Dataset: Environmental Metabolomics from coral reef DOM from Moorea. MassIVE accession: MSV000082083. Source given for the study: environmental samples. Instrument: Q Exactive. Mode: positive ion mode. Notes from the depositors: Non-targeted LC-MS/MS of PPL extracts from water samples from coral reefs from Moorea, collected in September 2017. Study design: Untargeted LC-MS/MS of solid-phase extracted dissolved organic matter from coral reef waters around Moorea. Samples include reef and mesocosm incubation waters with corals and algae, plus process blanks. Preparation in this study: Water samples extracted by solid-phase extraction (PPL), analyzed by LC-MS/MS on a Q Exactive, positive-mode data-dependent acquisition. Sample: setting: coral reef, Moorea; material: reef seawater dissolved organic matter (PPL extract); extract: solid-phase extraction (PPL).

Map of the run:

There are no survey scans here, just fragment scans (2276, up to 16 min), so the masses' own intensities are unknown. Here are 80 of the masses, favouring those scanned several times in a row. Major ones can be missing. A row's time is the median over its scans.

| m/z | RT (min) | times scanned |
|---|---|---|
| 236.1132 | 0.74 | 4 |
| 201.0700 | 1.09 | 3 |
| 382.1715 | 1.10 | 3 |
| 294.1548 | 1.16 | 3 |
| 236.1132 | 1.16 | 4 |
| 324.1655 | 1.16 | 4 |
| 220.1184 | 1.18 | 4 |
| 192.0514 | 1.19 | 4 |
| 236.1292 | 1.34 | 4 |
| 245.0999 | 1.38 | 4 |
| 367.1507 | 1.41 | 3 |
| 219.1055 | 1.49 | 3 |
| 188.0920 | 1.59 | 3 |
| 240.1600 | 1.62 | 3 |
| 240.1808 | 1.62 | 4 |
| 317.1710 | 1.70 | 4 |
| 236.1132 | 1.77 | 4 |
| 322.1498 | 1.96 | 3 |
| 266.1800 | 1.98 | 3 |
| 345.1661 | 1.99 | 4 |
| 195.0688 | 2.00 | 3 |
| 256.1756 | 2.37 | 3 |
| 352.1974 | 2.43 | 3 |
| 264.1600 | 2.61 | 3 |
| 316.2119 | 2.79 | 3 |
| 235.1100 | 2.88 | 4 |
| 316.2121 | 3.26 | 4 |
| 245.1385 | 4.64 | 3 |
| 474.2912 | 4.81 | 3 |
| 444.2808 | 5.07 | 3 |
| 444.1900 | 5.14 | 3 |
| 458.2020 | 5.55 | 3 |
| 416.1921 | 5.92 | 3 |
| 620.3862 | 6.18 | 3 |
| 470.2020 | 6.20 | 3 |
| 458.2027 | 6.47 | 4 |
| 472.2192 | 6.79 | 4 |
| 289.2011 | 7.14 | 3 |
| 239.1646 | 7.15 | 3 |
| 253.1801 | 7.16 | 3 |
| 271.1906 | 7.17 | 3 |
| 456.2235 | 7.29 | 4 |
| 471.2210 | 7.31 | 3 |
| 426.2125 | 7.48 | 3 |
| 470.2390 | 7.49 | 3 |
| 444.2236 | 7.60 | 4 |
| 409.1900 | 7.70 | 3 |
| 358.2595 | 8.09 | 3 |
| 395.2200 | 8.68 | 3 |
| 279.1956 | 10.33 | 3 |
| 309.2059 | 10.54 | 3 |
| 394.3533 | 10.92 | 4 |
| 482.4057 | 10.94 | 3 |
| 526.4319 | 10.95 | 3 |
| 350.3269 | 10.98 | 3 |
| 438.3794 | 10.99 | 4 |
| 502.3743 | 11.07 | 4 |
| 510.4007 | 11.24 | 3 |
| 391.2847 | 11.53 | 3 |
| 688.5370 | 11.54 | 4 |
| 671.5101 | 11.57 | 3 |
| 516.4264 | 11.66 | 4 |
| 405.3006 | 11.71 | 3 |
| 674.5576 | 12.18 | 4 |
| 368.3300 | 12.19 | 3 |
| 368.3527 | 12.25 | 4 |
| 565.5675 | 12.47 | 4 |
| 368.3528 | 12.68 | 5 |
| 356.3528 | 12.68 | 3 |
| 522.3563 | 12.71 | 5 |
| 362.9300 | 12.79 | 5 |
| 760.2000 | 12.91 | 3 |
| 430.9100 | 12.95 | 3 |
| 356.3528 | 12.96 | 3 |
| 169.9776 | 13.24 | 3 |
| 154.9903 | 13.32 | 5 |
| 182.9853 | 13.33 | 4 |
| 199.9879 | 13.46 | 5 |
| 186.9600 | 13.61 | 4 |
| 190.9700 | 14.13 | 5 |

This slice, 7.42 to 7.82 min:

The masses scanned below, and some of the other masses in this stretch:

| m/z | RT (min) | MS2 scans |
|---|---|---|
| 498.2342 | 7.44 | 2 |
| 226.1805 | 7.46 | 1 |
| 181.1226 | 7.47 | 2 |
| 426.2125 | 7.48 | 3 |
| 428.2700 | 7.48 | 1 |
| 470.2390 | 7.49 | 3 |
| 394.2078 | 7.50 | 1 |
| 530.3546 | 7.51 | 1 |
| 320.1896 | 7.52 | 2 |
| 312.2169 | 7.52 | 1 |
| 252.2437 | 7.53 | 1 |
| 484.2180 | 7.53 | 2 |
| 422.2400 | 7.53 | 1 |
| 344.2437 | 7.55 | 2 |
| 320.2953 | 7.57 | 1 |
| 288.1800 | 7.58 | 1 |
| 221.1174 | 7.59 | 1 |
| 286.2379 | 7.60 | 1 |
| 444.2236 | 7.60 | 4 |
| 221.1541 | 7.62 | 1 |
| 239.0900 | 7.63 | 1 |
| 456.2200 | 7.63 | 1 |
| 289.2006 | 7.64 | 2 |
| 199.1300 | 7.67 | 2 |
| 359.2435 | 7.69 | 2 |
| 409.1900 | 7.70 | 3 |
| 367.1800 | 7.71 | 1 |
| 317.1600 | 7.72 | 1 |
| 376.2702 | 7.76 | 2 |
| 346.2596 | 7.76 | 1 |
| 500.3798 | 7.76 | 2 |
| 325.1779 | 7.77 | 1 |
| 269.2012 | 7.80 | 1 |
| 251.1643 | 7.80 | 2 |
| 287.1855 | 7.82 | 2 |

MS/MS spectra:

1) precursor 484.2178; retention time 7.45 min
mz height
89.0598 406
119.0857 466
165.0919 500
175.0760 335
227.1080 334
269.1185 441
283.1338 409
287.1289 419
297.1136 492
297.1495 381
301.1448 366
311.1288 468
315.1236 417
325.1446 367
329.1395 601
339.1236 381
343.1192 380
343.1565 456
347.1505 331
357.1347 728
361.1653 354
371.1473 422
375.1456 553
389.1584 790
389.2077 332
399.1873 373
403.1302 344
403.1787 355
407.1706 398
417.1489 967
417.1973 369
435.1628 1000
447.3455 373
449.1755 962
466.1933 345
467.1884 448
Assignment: C23H34NO10+; most likely C23H30O10 as [M+NH4]+. No structure assigned.

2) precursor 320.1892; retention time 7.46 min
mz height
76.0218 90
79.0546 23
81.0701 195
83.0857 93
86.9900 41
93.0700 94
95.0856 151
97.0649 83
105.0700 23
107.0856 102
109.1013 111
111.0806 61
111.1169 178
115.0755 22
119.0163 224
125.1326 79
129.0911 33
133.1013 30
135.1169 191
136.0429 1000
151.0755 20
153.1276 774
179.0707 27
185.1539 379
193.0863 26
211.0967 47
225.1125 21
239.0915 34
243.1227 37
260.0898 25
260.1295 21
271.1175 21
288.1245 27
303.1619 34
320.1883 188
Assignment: C15H30NO4S+; most likely C15H29NO4S as [M+H]+. No structure assigned.
Peak assignments: 320.1883 = C15H30NO4S+ precursor; 185.1539 = C11H21O2+; 153.1276 = C10H17O+; 136.0429 = C4H10NO2S+; 135.1169 = C10H15+; 125.1326 = C9H17+; 119.0163 = C4H7O2S+; 111.1169 = C8H15+; 111.0806 = C7H11O+; 109.1013 = C8H13+; 107.0856 = C8H11+; 97.0649 = C6H9O+; 95.0856 = C7H11+; 93.0700 = C7H9+; 86.9900 = C3H3OS+; 83.0857 = C6H11+; 81.0701 = C6H9+; 76.0218 = C2H6NS+

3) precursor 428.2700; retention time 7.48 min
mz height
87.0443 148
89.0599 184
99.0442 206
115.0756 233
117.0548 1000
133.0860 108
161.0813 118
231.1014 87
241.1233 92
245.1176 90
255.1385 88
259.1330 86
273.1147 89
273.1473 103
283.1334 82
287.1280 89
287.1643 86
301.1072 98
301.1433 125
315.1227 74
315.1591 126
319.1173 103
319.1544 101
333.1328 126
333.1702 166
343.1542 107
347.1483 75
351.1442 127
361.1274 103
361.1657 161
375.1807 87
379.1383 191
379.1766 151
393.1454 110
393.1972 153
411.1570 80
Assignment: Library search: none. Formula: undetermined. Small ions: 161.0813 C7H13O4+, 133.0860 C6H13O3+, 117.0548 C5H9O3+, 115.0756 C6H11O2+, 99.0442 C5H7O2+, 89.0599 C4H9O2+, 87.0443 C4H7O2+.

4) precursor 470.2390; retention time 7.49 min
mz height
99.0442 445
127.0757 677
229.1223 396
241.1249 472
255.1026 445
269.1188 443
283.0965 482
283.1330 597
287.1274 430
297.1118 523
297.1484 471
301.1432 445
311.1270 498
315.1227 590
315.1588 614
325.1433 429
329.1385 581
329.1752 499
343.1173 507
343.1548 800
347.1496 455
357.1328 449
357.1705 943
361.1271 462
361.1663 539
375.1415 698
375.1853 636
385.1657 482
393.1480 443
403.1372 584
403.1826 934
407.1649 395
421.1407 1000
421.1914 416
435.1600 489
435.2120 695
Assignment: C23H36NO9+; most likely C23H32O9 as [M+NH4]+. No structure assigned. Much of the strong signal is not assigned to this ion.

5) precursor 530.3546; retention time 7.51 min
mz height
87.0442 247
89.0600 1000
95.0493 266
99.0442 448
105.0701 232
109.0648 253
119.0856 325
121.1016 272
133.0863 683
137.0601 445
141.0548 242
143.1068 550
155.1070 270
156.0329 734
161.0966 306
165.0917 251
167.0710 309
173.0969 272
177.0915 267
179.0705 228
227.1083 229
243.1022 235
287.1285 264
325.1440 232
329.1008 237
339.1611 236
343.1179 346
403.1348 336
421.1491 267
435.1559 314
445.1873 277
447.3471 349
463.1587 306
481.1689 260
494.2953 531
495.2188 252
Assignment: Tentative composition C24H52NO11+. This ion alone may not settle the call.
Peak assignments: 287.1285 = C17H19O4+; 243.1022 = C15H15O3+; 179.0705 = C10H11O3+; 177.0915 = C11H13O2+; 173.0969 = C12H13O+; 167.0710 = C9H11O3+; 165.0917 = C10H13O2+; 161.0966 = C11H13O+; 155.1070 = C9H15O2+; 143.1068 = C8H15O2+; 141.0548 = C7H9O3+; 137.0601 = C8H9O2+; 133.0863 = C6H13O3+; 121.1016 = C9H13+; 119.0856 = C9H11+; 109.0648 = C7H9O+; 105.0701 = C8H9+; 99.0442 = C5H7O2+; 95.0493 = C6H7O+; 89.0600 = C4H9O2+; 87.0442 = C4H7O2+

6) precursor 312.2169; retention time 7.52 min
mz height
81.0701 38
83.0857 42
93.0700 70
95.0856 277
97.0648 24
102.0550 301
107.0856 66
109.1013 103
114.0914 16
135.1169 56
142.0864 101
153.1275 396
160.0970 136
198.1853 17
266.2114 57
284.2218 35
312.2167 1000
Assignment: Composition C17H30NO4+; not identified further.
Peak assignments: 312.2167 = C17H30NO4+ precursor; 284.2218 = C16H30NO3+ loss of CO; 266.2114 = C16H28NO2+ loss of CH2O2; 198.1853 = C12H24NO+; 160.0970 = C7H14NO3+; 153.1275 = C10H17O+; 142.0864 = C7H12NO2+; 135.1169 = C10H15+; 109.1013 = C8H13+; 107.0856 = C8H11+; 102.0550 = C4H8NO2+; 97.0648 = C6H9O+; 95.0856 = C7H11+; 93.0700 = C7H9+; 83.0857 = C6H11+; 81.0701 = C6H9+

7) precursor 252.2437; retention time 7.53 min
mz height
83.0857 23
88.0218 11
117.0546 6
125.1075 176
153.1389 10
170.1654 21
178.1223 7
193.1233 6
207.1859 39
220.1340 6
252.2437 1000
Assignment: [M+H]+ of C15H29N3; best candidate, uncertain: 2,3-dicyclohexyl-1,1-dimethylguanidine, CN(C)C(=NC1CCCCC1)NC1CCCCC1. Class: Organonitrogen compounds.
Peak assignments: 252.2437 = C15H30N3+ precursor; 207.1859 = C13H23N2+ loss of C2H7N; 170.1654 = C9H20N3+ loss of C6H10; 153.1389 = C9H17N2+ loss of C6H13N; 125.1075 = C7H13N2+; 83.0857 = C6H11+
Ranked candidates for C15H29N3 [M+H]+: 2,3-dicyclohexyl-1,1-dimethylguanidine, CN(C)C(=NC1CCCCC1)NC1CCCCC1 0.51; none of these 0.49

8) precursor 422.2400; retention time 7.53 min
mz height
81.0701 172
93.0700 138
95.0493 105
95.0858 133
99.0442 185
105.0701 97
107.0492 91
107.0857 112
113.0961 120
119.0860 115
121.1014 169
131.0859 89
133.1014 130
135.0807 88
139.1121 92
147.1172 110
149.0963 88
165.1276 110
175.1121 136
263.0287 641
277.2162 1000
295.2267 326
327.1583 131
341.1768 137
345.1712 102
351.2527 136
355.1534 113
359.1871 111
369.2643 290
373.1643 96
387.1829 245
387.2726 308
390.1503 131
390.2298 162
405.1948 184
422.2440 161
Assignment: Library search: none. Formula: undetermined. Small ions: 165.1276 C11H17O+, 149.0963 C10H13O+, 147.1172 C11H15+, 139.1121 C9H15O+, 135.0807 C9H11O+, 133.1014 C10H13+, 131.0859 C10H11+, 121.1014 C9H13+, 119.0860 C9H11+, 113.0961 C7H13O+, 107.0857 C8H11+, 107.0492 C7H7O+, 105.0701 C8H9+, 99.0442 C5H7O2+, 95.0858 C7H11+, 95.0493 C6H7O+, 93.0700 C7H9+, 81.0701 C6H9+.

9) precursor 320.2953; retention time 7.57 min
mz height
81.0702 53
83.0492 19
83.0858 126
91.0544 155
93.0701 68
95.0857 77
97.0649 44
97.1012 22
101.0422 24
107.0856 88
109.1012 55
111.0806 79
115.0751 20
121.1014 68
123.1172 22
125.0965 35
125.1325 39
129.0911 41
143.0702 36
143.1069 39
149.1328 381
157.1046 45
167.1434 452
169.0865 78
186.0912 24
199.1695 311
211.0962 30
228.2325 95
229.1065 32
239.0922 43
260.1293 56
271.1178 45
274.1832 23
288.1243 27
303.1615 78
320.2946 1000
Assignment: Tentative composition C21H38NO+.
Peak assignments: 320.2946 = C21H38NO+ precursor; 228.2325 = C14H30NO+ loss of C7H8; 167.1434 = C11H19O+; 149.1328 = C11H17+; 125.1325 = C9H17+; 125.0965 = C8H13O+; 123.1172 = C9H15+; 121.1014 = C9H13+; 111.0806 = C7H11O+; 109.1012 = C8H13+; 107.0856 = C8H11+; 97.1012 = C7H13+; 97.0649 = C6H9O+; 95.0857 = C7H11+; 93.0701 = C7H9+; 91.0544 = C7H7+; 83.0858 = C6H11+; 83.0492 = C5H7O+; 81.0702 = C6H9+
Ranked candidates for C21H37NO [M+H]+: CNC1(C)C=CC(C(C)CCC2C3(C)CCC(O3)C2(C)C)CC1 0.13; [CH2-][NH2+]C1(C)C=CC(C(C)CCC=C(C)CCC2OC2(C)C)CC1 0.11; CNC1(C)C=CC(C(C)CCC=C(C)CCC2OC2(C)C)CC1 0.10; none of these 0.66

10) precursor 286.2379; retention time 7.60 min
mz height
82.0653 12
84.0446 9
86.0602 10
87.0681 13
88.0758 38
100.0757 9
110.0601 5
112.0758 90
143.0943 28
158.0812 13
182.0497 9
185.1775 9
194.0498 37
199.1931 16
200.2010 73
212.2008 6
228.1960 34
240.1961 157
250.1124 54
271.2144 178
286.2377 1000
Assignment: Tentative composition C16H32NO3+.
Peak assignments: 286.2377 = C16H32NO3+ precursor; 240.1961 = C14H26NO2+ loss of C2H6O; 228.1960 = C13H26NO2+ loss of C3H6O; 200.2010 = C12H26NO+ loss of C4H6O2; 158.0812 = C7H12NO3+; 112.0758 = C6H10NO+; 100.0757 = C5H10NO+; 88.0758 = C4H10NO+; 86.0602 = C4H8NO+; 84.0446 = C4H6NO+; 82.0653 = C5H8N+

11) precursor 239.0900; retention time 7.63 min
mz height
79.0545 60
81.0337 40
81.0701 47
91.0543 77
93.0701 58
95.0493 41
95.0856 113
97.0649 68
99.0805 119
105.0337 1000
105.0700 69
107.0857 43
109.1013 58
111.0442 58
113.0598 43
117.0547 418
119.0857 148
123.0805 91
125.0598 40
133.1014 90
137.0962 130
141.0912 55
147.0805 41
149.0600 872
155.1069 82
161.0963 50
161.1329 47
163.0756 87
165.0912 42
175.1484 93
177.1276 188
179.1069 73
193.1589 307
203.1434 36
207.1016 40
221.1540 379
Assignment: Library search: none. Formula: undetermined. Small ions: 155.1069 C9H15O2+, 141.0912 C8H13O2+, 137.0962 C9H13O+, 133.1014 C10H13+, 123.0805 C8H11O+, 119.0857 C9H11+, 117.0547 C5H9O3+, 111.0442 C6H7O2+, 109.1013 C8H13+, 105.0700 C8H9+, 99.0805 C6H11O+, 97.0649 C6H9O+, 95.0856 C7H11+, 93.0701 C7H9+, 91.0543 C7H7+, 79.0545 C6H7+.

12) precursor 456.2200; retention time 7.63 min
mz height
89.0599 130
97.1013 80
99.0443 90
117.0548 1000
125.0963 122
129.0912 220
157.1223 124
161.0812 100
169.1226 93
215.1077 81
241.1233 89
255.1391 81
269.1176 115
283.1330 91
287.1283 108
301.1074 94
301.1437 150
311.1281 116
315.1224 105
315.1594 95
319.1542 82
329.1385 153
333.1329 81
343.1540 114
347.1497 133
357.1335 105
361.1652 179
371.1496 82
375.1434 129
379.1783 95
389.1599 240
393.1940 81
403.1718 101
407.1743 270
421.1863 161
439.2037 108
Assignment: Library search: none. Formula: undetermined. Small ions: 169.1226 C10H17O2+, 161.0812 C7H13O4+, 157.1223 C9H17O2+, 129.0912 C7H13O2+, 125.0963 C8H13O+, 117.0548 C5H9O3+, 99.0443 C5H7O2+, 97.1013 C7H13+, 89.0599 C4H9O2+.

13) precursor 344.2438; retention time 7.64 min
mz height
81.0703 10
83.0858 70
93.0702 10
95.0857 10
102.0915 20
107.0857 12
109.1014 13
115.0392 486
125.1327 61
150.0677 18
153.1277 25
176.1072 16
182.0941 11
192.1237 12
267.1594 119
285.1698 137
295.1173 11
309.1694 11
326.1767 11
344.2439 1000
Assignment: Composition C18H34NO5+; not identified further.
Peak assignments: 344.2439 = C18H34NO5+ precursor; 285.1698 = C15H25O5+ loss of C3H9N; 267.1594 = C15H23O4+; 153.1277 = C10H17O+; 125.1327 = C9H17+; 115.0392 = C5H7O3+; 102.0915 = C5H12NO+; 83.0858 = C6H11+

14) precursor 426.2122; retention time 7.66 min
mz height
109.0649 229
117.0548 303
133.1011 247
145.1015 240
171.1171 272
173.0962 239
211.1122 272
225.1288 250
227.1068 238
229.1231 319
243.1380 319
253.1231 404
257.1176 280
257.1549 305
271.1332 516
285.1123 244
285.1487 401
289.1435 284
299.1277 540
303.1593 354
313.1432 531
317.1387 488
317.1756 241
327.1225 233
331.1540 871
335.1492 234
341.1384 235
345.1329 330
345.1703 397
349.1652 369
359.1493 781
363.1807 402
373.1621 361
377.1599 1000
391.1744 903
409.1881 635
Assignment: C21H32NO8+; most likely C21H28O8 as [M+NH4]+. No structure assigned.
Peak assignments: 391.1744 = C21H27O7+ loss of H2O + NH3; 377.1599 = C20H25O7+; 363.1807 = C20H27O6+ loss of CH5NO2; 359.1493 = C20H23O6+; 349.1652 = C19H25O6+ loss of C2H7NO2; 345.1703 = C20H25O5+; 345.1329 = C19H21O6+; 341.1384 = C20H21O5+; 335.1492 = C18H23O6+ loss of C3H9NO2; 331.1540 = C19H23O5+; 327.1225 = C19H19O5+; 317.1756 = C19H25O4+; 317.1387 = C18H21O5+; 313.1432 = C19H21O4+; 303.1593 = C18H23O4+; 299.1277 = C18H19O4+; 289.1435 = C17H21O4+; 285.1487 = C18H21O3+; 257.1549 = C17H21O2+; 243.1380 = C16H19O2+; 229.1231 = C15H17O2+; 227.1068 = C15H15O2+; 211.1122 = C15H15O+; 173.0962 = C12H13O+; 171.1171 = C13H15+; 145.1015 = C11H13+; 133.1011 = C10H13+; 117.0548 = C5H9O3+; 109.0649 = C7H9O+

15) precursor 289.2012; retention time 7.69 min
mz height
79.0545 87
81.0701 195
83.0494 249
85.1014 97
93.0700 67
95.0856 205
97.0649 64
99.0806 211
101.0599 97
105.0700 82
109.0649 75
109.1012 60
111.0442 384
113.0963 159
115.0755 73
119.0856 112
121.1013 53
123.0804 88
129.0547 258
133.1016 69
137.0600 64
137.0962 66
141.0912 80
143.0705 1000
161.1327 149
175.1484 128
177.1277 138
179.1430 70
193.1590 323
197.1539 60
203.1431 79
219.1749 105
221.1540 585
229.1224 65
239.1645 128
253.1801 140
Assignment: C15H29O5+; most likely C15H28O5 as [M+H]+. No structure assigned.
Peak assignments: 253.1801 = C15H25O3+ loss of 2 H2O; 239.1645 = C14H23O3+; 221.1540 = C14H21O2+; 203.1431 = C14H19O+; 197.1539 = C12H21O2+ loss of C3H8O3; 193.1590 = C13H21O+; 179.1430 = C12H19O+; 177.1277 = C12H17O+; 175.1484 = C13H19+; 161.1327 = C12H17+; 143.0705 = C7H11O3+; 141.0912 = C8H13O2+; 137.0962 = C9H13O+; 137.0600 = C8H9O2+; 133.1016 = C10H13+; 129.0547 = C6H9O3+; 123.0804 = C8H11O+; 121.1013 = C9H13+; 119.0856 = C9H11+; 115.0755 = C6H11O2+; 113.0963 = C7H13O+; 111.0442 = C6H7O2+; 109.1012 = C8H13+; 109.0649 = C7H9O+; 105.0700 = C8H9+; 101.0599 = C5H9O2+; 99.0806 = C6H11O+; 97.0649 = C6H9O+; 95.0856 = C7H11+; 93.0700 = C7H9+; 85.1014 = C6H13+; 83.0494 = C5H7O+; 81.0701 = C6H9+; 79.0545 = C6H7+

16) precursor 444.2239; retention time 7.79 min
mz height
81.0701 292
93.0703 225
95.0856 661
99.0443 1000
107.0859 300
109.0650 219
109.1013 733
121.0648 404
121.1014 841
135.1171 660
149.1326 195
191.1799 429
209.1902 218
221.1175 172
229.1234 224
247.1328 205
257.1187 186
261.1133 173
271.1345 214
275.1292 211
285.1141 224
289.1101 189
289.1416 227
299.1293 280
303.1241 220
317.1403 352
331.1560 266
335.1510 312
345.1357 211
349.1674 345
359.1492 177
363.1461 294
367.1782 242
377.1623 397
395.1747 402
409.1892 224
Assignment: C21H34NO9+; most likely C21H30O9 as [M+NH4]+. No structure assigned.
Peak assignments: 359.1492 = C20H23O6+; 247.1328 = C15H19O3+; 229.1234 = C15H17O2+; 221.1175 = C13H17O3+; 209.1902 = C14H25O+; 191.1799 = C14H23+; 149.1326 = C11H17+; 135.1171 = C10H15+; 121.1014 = C9H13+; 121.0648 = C8H9O+; 109.1013 = C8H13+; 109.0650 = C7H9O+; 107.0859 = C8H11+; 99.0443 = C5H7O2+; 95.0856 = C7H11+; 93.0703 = C7H9+; 81.0701 = C6H9+

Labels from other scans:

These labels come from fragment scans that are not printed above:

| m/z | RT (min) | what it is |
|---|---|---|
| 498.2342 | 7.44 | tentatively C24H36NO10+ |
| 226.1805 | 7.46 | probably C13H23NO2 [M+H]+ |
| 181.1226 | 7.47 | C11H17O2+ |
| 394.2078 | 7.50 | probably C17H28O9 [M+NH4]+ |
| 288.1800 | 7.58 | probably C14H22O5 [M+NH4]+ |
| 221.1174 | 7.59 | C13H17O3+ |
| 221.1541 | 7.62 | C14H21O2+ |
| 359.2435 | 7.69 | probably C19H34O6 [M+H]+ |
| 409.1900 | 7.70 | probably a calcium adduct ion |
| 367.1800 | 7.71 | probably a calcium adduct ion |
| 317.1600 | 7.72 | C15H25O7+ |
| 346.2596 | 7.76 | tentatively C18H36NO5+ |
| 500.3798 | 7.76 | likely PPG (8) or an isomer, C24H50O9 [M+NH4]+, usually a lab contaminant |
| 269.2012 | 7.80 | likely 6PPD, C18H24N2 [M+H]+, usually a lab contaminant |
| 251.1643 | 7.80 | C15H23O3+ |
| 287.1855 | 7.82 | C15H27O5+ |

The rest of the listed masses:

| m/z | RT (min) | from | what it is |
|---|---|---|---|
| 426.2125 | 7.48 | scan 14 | probably C21H28O8 [M+NH4]+ |
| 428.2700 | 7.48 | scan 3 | unknown |
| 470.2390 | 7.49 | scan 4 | probably C23H32O9 [M+NH4]+ (the spectrum may be mixed) |
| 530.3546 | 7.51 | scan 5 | tentatively C24H52NO11+, in a PEG-type series, so probably a contaminant |
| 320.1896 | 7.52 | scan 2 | probably C15H29NO4S [M+H]+ |
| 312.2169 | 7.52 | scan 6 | C17H30NO4+ |
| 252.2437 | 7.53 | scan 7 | tentatively 2,3-dicyclohexyl-1,1-dimethylguanidine, C15H29N3 [M+H]+, usually a lab contaminant |
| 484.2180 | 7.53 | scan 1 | probably C23H30O10 [M+NH4]+ |
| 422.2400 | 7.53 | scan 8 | unknown |
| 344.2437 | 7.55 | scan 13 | C18H34NO5+ |
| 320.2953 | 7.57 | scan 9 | tentatively C21H38NO+ |
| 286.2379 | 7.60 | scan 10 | tentatively C16H32NO3+ |
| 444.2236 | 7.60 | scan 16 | probably C21H30O9 [M+NH4]+ |
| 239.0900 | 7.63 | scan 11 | unknown |
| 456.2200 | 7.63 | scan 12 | unknown |
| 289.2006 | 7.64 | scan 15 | probably C15H28O5 [M+H]+ |
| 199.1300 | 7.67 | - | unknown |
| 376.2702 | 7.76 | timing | probably [M+NH4]+ of the molecule that gives 359.2435 (C19H34O6) |
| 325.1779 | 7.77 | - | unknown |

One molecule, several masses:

- At 7.69 min, 2 masses probably come from one molecule, C19H34O6: 359.2435 [M+H]+ and 376.2702 [M+NH4]+.